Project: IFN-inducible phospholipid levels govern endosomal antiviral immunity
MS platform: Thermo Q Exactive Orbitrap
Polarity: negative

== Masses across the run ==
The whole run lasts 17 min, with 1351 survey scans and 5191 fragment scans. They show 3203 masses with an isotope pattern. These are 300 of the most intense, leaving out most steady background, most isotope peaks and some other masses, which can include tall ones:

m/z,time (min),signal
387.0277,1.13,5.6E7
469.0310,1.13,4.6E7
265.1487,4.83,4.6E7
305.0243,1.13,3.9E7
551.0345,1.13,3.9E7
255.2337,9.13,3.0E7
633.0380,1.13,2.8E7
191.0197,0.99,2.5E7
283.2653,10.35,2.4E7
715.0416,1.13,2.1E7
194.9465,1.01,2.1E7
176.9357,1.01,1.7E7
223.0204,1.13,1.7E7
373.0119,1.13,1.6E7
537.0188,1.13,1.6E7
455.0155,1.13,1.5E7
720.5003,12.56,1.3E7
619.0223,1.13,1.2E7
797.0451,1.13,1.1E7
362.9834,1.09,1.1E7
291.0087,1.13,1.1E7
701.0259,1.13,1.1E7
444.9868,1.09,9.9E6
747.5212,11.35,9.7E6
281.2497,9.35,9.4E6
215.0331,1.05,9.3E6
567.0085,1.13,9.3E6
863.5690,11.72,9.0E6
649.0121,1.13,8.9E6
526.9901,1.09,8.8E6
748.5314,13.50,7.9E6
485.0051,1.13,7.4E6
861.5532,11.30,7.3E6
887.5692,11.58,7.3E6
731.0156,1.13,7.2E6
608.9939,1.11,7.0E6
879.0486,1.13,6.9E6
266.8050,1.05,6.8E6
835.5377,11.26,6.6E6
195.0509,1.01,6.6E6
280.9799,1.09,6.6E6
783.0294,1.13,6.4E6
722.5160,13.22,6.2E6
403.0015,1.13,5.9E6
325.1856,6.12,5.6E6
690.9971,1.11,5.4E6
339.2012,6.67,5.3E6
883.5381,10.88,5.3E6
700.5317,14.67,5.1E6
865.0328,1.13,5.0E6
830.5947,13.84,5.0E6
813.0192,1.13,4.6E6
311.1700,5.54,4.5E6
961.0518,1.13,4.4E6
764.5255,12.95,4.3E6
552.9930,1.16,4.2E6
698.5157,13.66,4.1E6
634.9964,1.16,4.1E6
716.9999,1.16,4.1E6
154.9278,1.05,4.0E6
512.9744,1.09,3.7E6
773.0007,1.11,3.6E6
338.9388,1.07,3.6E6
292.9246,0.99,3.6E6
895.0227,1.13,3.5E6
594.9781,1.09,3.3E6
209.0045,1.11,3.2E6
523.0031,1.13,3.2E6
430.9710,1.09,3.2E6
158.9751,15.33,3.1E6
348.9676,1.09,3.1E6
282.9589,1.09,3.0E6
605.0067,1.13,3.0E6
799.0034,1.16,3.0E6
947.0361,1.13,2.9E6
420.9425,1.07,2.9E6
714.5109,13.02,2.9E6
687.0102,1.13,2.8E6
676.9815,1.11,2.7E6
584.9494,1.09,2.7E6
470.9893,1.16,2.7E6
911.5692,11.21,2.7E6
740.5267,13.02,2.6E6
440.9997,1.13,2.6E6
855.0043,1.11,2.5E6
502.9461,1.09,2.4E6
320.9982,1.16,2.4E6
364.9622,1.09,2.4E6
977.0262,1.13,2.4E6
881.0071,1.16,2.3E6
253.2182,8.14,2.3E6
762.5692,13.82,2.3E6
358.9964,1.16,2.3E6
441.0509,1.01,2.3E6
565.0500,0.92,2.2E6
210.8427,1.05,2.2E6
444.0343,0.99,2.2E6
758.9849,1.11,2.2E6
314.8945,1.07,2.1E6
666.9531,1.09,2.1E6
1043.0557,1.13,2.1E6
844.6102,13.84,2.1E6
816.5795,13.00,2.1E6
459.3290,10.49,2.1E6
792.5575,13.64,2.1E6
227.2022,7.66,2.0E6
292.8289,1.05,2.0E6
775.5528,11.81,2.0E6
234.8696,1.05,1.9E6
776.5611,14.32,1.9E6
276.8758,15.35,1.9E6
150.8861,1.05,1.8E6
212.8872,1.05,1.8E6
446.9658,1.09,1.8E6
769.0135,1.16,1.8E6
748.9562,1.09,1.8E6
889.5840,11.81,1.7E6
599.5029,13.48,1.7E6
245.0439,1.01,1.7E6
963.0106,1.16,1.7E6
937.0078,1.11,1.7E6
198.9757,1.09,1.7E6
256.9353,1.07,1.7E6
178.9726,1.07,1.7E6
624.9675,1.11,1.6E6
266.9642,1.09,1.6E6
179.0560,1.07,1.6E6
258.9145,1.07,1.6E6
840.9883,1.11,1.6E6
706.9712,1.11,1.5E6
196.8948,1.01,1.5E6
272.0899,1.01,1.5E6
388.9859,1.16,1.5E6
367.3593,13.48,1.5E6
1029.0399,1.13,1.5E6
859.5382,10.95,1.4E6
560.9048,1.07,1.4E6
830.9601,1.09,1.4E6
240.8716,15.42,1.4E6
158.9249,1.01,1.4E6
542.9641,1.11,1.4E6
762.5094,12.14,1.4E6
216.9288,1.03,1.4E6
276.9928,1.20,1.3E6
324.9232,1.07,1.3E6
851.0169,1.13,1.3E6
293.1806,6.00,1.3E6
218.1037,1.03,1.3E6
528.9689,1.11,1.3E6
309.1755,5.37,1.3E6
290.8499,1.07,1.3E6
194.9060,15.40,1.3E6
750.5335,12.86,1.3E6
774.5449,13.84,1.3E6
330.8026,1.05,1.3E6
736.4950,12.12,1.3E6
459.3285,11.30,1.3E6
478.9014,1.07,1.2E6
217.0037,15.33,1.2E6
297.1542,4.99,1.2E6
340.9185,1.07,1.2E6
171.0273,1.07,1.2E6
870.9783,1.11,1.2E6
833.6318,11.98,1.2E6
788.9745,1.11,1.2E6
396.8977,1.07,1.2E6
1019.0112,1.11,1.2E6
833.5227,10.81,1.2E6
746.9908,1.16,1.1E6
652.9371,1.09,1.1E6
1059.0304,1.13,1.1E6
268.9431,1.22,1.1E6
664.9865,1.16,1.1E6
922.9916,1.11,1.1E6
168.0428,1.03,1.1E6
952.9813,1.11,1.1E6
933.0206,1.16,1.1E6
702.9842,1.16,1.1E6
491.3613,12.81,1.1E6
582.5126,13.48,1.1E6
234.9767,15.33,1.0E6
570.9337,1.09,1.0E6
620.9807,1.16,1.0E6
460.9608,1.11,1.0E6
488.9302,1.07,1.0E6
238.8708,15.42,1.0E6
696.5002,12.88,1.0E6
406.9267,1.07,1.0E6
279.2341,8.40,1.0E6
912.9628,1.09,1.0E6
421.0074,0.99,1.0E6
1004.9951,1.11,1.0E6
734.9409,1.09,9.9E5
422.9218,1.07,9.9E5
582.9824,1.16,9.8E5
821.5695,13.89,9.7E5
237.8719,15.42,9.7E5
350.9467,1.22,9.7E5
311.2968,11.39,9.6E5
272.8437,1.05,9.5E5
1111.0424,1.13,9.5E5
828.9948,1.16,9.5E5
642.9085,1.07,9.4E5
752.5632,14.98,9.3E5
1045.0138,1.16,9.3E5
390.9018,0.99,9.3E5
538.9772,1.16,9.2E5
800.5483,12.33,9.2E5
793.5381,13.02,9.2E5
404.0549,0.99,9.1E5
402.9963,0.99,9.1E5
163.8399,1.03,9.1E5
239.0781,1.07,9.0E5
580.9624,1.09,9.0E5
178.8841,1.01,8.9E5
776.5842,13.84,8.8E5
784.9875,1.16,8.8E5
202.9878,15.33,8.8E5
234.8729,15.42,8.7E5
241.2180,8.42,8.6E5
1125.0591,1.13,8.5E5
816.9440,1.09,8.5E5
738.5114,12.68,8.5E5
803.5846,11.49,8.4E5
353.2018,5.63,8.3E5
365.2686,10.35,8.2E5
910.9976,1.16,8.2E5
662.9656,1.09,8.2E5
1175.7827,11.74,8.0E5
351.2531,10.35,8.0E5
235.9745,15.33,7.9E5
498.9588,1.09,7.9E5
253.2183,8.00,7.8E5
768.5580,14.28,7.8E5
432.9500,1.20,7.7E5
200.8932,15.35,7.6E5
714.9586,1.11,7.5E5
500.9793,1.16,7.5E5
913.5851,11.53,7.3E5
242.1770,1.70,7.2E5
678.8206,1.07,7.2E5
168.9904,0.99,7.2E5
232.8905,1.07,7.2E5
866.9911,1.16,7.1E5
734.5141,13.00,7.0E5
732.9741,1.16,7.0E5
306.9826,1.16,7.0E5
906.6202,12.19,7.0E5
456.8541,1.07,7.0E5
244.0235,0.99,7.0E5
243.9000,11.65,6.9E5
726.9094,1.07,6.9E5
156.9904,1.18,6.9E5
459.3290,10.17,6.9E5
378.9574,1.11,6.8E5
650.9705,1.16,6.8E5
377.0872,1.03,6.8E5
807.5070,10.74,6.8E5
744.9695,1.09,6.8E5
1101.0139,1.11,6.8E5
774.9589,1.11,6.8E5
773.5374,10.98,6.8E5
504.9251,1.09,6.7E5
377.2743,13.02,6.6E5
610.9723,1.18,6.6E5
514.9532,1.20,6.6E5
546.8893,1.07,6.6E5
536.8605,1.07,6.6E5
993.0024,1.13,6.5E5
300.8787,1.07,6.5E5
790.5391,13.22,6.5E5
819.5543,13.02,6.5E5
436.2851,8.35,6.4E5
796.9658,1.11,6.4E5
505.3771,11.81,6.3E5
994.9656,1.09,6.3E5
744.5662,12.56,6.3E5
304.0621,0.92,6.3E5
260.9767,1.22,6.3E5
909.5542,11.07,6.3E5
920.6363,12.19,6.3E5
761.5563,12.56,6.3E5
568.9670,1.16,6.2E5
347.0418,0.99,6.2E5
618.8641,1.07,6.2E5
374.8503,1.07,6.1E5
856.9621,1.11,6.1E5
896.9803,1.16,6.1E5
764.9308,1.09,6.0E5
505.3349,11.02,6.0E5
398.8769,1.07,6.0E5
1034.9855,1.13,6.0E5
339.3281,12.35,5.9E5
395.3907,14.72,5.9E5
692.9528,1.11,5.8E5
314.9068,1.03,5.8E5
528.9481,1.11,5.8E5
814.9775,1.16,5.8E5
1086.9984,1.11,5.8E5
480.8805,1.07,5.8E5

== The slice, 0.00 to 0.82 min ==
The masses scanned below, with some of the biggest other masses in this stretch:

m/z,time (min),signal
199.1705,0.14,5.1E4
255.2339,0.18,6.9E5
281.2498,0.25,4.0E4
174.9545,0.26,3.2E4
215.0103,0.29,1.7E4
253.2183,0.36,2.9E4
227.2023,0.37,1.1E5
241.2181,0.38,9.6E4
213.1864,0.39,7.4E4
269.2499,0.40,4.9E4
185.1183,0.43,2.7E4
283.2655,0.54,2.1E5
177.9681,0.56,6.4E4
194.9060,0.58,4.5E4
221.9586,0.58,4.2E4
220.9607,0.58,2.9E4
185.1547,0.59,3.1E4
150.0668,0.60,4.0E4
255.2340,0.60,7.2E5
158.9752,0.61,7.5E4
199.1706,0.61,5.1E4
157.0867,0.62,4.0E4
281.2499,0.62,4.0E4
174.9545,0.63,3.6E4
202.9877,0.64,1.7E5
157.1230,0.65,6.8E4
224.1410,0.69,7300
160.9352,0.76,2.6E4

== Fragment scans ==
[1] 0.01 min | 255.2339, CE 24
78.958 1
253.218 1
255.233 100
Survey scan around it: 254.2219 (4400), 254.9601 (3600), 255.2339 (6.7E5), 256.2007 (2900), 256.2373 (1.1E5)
The ion is C16H31O2-.

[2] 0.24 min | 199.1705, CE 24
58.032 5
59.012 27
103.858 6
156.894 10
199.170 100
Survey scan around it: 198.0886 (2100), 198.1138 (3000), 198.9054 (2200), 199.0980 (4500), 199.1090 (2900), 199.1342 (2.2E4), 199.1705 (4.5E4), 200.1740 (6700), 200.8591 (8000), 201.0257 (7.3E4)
Tentative composition C12H23O2-. A better scan would help confirm this.

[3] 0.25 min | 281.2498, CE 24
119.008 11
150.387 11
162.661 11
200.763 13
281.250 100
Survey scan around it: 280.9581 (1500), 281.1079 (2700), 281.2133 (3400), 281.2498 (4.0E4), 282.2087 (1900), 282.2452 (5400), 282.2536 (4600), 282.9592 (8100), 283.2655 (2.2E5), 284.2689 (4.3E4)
Tentative composition C18H33O2-. A better scan would help confirm this.

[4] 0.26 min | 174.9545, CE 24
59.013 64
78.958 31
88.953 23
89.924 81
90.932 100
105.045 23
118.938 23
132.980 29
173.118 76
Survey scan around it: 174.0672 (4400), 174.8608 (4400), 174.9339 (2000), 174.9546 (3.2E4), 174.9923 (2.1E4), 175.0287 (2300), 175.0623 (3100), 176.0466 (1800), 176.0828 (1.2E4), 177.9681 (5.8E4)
Reads as inorganic or metal-containing ion. A better scan would help confirm this. Confidence 0.78. The spectrum may be mixed.

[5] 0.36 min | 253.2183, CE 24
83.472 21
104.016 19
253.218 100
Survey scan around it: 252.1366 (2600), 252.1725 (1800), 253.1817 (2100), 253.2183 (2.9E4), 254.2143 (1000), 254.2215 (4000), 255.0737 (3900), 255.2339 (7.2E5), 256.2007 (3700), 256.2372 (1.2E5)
Tentative composition C16H29O2-. A better scan would help confirm this.

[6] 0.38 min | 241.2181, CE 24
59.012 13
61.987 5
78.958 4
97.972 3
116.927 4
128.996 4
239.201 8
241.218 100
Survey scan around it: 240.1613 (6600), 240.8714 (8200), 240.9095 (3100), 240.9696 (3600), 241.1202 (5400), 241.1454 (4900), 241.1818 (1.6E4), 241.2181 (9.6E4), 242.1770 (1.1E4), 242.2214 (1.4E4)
Tentative composition C15H29O2-.

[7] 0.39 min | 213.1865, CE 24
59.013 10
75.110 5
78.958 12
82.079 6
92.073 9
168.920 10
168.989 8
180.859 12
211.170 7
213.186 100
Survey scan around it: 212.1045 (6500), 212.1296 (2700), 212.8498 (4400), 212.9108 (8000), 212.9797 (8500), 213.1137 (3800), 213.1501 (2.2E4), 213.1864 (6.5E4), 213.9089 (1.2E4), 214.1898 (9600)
Tentative composition C13H25O2-. A better scan would help confirm this. The spectrum may be mixed.

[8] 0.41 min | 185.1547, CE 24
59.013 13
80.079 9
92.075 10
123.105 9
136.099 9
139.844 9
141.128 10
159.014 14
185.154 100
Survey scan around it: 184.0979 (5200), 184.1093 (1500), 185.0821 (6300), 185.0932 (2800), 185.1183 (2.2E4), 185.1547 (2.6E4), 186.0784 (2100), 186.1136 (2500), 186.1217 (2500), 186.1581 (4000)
The ion is C11H21O2-. A better scan would help confirm this. The spectrum may be mixed.

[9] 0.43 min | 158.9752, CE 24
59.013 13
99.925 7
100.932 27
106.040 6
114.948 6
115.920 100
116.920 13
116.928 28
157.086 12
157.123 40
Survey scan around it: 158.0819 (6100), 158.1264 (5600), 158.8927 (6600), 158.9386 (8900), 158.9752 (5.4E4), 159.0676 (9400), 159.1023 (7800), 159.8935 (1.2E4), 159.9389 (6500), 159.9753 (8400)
Reads as inorganic or metal-containing ion. Confidence 0.80.

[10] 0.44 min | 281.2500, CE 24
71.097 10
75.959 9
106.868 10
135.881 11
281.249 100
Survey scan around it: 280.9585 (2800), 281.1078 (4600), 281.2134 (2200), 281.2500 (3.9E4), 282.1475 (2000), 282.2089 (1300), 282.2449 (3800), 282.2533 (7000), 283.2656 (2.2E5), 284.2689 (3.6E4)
Tentative composition C18H33O2-.

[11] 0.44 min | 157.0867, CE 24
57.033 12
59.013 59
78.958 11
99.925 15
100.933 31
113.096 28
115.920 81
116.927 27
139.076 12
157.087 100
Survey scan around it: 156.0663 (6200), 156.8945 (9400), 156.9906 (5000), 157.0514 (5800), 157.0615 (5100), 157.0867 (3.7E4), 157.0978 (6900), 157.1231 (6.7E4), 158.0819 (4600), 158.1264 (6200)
Neutral losses: CO2 to 113.096. The spectrum may be mixed.

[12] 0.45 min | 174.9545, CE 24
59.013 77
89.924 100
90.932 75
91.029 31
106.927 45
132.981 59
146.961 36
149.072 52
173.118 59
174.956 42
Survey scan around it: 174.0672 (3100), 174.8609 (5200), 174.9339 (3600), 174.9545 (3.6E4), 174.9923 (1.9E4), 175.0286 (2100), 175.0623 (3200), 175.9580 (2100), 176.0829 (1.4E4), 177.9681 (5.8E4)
Reads as inorganic or metal-containing ion. A better scan would help confirm this. Confidence 0.78.

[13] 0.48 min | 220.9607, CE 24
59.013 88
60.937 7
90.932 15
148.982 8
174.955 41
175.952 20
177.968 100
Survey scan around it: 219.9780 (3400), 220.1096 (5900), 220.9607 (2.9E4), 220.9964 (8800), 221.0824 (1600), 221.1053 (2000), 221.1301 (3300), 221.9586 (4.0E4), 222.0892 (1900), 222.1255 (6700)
Reads as inorganic or metal-containing ion. Confidence 0.80.

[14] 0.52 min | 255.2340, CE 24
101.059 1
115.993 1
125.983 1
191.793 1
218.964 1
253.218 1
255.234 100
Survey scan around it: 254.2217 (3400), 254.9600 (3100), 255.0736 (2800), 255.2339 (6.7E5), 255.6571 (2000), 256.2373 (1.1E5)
The ion is C16H31O2-.

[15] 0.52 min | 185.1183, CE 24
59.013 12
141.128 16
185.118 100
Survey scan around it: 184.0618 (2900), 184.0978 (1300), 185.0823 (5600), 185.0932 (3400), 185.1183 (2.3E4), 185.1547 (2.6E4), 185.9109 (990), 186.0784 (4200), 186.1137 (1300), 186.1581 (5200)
Tentative composition C10H17O3-. A better scan would help confirm this. Confidence 0.83. The spectrum may be mixed.
Chance of each structure for C10H18O3 [M-H]-:
  0.13 3-heptyloxirane-2-carboxylic acid, CCCCCCCC1OC1C(=O)O
  0.10 2-Oxodecanoic acid, CCCCCCCCC(=O)C(=O)O
  0.77 other
Peak assignments:
  185.118 C10H17O3- (precursor)
  141.128 C9H17O-

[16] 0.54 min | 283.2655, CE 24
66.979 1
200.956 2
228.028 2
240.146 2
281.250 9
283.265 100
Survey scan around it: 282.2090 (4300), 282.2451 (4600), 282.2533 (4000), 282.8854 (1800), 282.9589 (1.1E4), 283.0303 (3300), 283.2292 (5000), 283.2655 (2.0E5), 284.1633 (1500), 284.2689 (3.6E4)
C18H35O2-; most likely C18H36O2 as [M-H]-. No structure assigned.

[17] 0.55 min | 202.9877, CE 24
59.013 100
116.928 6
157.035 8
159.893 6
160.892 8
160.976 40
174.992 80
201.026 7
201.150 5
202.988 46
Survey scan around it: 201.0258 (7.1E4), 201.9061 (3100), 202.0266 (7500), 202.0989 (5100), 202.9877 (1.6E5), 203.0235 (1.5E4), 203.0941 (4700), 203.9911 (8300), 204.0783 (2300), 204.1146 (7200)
Neutral losses: CO to 174.992, C2H2O to 160.976.

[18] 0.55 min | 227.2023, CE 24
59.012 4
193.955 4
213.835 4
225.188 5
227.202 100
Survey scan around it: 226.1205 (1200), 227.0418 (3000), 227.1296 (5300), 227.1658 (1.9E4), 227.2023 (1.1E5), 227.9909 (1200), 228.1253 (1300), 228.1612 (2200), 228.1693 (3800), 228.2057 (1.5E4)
The ion is C14H27O2-. A better scan would help confirm this.

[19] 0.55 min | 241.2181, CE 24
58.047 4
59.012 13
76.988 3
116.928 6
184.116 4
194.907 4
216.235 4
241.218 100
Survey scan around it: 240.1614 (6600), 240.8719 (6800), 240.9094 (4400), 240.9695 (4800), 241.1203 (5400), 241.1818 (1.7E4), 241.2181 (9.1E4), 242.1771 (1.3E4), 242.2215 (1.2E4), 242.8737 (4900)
Tentative composition C15H29O2-. A better scan would help confirm this.

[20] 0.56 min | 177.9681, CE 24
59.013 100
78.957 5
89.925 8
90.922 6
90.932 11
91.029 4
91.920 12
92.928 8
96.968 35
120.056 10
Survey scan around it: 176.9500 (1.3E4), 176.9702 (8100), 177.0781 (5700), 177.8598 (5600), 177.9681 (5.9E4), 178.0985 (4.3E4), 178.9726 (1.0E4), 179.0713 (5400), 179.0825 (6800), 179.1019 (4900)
Reads as inorganic or metal-containing ion. Confidence 0.80.

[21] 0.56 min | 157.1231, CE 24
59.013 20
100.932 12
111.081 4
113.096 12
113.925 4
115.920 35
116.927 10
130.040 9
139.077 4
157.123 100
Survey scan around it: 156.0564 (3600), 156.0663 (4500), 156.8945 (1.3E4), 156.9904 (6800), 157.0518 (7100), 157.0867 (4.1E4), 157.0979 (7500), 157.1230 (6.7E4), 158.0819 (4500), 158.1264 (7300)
No annotation. The spectrum may be mixed.

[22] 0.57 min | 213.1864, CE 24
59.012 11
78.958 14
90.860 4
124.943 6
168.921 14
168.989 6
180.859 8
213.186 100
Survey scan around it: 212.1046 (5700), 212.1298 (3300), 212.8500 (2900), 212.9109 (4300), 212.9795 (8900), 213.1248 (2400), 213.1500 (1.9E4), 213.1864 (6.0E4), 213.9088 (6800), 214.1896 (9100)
Tentative composition C13H25O2-. A better scan would help confirm this.

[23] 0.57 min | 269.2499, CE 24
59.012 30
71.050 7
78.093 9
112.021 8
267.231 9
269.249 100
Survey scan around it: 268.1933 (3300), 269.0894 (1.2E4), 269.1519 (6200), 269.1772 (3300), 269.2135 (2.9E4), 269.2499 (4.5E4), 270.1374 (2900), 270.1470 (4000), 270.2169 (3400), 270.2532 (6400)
Tentative composition C17H33O2-. The spectrum may be mixed.

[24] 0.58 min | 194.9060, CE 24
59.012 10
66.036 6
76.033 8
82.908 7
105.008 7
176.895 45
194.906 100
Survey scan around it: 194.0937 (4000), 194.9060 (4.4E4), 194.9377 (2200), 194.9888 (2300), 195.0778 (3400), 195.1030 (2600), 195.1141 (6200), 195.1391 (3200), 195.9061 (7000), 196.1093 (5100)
Reads as inorganic or metal-containing ion. A better scan would help confirm this. Confidence 0.78.

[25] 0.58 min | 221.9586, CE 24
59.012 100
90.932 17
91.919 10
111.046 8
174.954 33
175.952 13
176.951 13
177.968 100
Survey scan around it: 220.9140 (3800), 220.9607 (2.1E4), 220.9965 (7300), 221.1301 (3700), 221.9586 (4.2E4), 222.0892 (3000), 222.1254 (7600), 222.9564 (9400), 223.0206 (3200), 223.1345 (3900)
Reads as inorganic or metal-containing ion. Confidence 0.80.

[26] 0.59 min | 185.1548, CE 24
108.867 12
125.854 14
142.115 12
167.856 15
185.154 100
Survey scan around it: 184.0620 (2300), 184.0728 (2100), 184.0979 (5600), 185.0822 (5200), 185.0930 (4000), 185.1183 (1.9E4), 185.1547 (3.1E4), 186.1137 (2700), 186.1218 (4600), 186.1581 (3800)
Tentative composition C11H21O2-. A better scan would help confirm this.

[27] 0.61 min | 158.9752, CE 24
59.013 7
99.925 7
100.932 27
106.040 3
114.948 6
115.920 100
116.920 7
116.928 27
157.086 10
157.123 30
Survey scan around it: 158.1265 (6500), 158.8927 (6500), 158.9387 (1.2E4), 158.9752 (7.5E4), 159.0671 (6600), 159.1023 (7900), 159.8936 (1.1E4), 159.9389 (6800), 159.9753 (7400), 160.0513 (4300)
Reads as inorganic or metal-containing ion. Confidence 0.80.

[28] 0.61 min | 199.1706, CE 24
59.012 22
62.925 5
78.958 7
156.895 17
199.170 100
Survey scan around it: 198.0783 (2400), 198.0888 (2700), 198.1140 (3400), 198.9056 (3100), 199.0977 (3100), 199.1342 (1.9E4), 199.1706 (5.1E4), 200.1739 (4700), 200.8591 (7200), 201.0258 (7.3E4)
Tentative composition C12H23O2-. A better scan would help confirm this.

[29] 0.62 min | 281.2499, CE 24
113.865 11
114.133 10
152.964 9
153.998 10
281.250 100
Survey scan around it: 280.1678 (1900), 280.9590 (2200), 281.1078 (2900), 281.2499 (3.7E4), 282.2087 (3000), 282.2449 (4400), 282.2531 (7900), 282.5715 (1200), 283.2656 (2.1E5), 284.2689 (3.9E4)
Tentative composition C18H33O2-.

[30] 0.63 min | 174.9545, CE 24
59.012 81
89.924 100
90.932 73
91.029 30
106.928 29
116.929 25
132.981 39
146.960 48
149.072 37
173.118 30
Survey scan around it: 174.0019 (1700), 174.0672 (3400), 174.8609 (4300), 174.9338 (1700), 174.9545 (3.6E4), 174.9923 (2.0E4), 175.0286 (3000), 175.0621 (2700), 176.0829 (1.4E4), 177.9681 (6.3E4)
Reads as inorganic or metal-containing ion. A better scan would help confirm this. Confidence 0.78. The spectrum may be mixed.

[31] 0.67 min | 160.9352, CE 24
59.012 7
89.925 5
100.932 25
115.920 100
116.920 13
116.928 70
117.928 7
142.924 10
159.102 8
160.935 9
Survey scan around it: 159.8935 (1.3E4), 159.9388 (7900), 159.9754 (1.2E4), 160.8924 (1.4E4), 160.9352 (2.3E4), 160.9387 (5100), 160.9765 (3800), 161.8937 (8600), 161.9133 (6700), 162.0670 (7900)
Reads as inorganic or metal-containing ion. Confidence 0.80. The spectrum may be mixed.

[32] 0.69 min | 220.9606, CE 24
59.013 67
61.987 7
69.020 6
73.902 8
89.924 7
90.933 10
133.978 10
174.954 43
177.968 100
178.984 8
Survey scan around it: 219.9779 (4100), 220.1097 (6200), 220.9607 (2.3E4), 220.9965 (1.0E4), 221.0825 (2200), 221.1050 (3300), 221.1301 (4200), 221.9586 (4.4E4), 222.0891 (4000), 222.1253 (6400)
Reads as inorganic or metal-containing ion. Confidence 0.80. The spectrum may be mixed.

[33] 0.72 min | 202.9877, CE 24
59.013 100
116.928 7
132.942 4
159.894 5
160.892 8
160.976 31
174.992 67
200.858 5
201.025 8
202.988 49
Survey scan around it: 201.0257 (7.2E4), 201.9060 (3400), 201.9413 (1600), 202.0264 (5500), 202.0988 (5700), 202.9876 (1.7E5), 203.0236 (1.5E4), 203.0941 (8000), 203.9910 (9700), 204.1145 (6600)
Neutral losses: CO to 174.992, C2H2O to 160.976.

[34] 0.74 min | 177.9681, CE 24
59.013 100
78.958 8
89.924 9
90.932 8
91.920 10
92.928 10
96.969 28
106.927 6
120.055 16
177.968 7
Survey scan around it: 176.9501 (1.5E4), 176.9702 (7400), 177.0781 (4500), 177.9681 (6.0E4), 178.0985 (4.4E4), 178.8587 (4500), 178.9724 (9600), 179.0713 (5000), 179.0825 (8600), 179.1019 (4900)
Reads as inorganic or metal-containing ion. Confidence 0.80.

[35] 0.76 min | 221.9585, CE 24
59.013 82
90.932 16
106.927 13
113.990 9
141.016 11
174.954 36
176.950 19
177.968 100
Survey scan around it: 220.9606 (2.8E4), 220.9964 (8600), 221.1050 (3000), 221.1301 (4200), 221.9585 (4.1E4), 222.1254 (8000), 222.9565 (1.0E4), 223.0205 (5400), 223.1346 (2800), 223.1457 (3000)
Reads as inorganic or metal-containing ion. Confidence 0.80.

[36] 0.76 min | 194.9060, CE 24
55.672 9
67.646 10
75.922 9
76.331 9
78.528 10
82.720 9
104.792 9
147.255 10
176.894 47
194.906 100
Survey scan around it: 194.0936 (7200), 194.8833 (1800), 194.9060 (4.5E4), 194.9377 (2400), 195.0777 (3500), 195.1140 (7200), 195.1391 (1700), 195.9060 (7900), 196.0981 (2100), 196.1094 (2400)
Reads as inorganic or metal-containing ion. A better scan would help confirm this. Confidence 0.78.

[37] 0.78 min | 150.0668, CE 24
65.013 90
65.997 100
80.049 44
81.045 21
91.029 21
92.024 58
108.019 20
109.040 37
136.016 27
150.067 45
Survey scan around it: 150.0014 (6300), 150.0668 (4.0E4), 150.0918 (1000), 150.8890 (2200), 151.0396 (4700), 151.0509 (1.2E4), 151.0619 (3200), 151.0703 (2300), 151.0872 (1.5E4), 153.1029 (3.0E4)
Neutral losses: C3H6 to 108.019.

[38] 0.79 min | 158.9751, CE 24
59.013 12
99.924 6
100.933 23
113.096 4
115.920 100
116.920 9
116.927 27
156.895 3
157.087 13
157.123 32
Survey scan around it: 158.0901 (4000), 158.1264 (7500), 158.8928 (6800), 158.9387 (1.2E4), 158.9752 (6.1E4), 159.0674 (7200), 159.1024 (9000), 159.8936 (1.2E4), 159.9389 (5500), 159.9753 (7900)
Reads as inorganic or metal-containing ion. Confidence 0.80.

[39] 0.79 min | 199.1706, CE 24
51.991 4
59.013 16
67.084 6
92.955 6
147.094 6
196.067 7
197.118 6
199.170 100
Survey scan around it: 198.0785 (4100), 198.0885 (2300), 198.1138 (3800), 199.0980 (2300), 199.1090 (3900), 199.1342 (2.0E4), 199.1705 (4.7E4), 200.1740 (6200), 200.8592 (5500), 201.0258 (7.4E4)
Tentative composition C12H23O2-. A better scan would help confirm this.

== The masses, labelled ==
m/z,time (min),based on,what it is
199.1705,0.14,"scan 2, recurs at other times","tentatively C12H23O2- (perhaps background, or a peak's tail)"
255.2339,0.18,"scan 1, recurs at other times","probably C16H31O2- (perhaps background, or a peak's tail)"
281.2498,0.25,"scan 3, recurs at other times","tentatively C18H33O2- (perhaps background, or a peak's tail)"
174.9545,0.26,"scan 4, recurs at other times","probably an inorganic or metal-containing ion (perhaps background, or a peak's tail)"
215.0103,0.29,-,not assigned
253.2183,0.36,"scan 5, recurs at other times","tentatively C16H29O2- (perhaps background, or a peak's tail)"
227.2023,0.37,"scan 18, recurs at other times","probably C14H27O2- (perhaps background, or a peak's tail)"
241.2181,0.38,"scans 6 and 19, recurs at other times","tentatively C15H29O2- (perhaps background, or a peak's tail)"
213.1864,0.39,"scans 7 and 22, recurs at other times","tentatively C13H25O2- (the spectrum may be mixed) (perhaps background, or a peak's tail)"
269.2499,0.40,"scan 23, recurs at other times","tentatively C17H33O2- (the spectrum may be mixed) (perhaps background, or a peak's tail)"
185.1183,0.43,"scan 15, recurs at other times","tentatively C10H17O3- (the spectrum may be mixed) (perhaps background, or a peak's tail)"
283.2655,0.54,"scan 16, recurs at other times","probably C18H36O2 [M-H]- (perhaps background, or a peak's tail)"
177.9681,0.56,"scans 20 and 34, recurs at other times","probably an inorganic or metal-containing ion (perhaps background, or a peak's tail)"
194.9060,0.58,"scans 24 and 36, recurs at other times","probably an inorganic or metal-containing ion (perhaps background, or a peak's tail)"
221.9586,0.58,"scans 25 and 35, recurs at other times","probably an inorganic or metal-containing ion (perhaps background, or a peak's tail)"
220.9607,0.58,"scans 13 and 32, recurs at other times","probably an inorganic or metal-containing ion (perhaps background, or a peak's tail)"
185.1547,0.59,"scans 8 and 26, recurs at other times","probably C11H21O2- (the spectrum may be mixed) (perhaps background, or a peak's tail)"
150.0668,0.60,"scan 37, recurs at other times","not assigned (perhaps background, or a peak's tail)"
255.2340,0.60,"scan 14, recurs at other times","probably C16H31O2- (perhaps background, or a peak's tail)"
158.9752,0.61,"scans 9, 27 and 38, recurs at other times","probably an inorganic or metal-containing ion (perhaps background, or a peak's tail)"
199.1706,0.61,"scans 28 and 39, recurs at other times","tentatively C12H23O2- (perhaps background, or a peak's tail)"
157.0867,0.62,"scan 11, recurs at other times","not assigned (perhaps background, or a peak's tail)"
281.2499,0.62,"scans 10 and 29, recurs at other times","tentatively C18H33O2- (perhaps background, or a peak's tail)"
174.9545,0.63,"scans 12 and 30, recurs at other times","probably an inorganic or metal-containing ion (perhaps background, or a peak's tail)"
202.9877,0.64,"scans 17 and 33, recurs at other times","not assigned (perhaps background, or a peak's tail)"
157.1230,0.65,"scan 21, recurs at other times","not assigned (perhaps background, or a peak's tail)"
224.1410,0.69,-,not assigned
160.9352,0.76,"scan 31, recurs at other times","probably an inorganic or metal-containing ion (perhaps background, or a peak's tail)"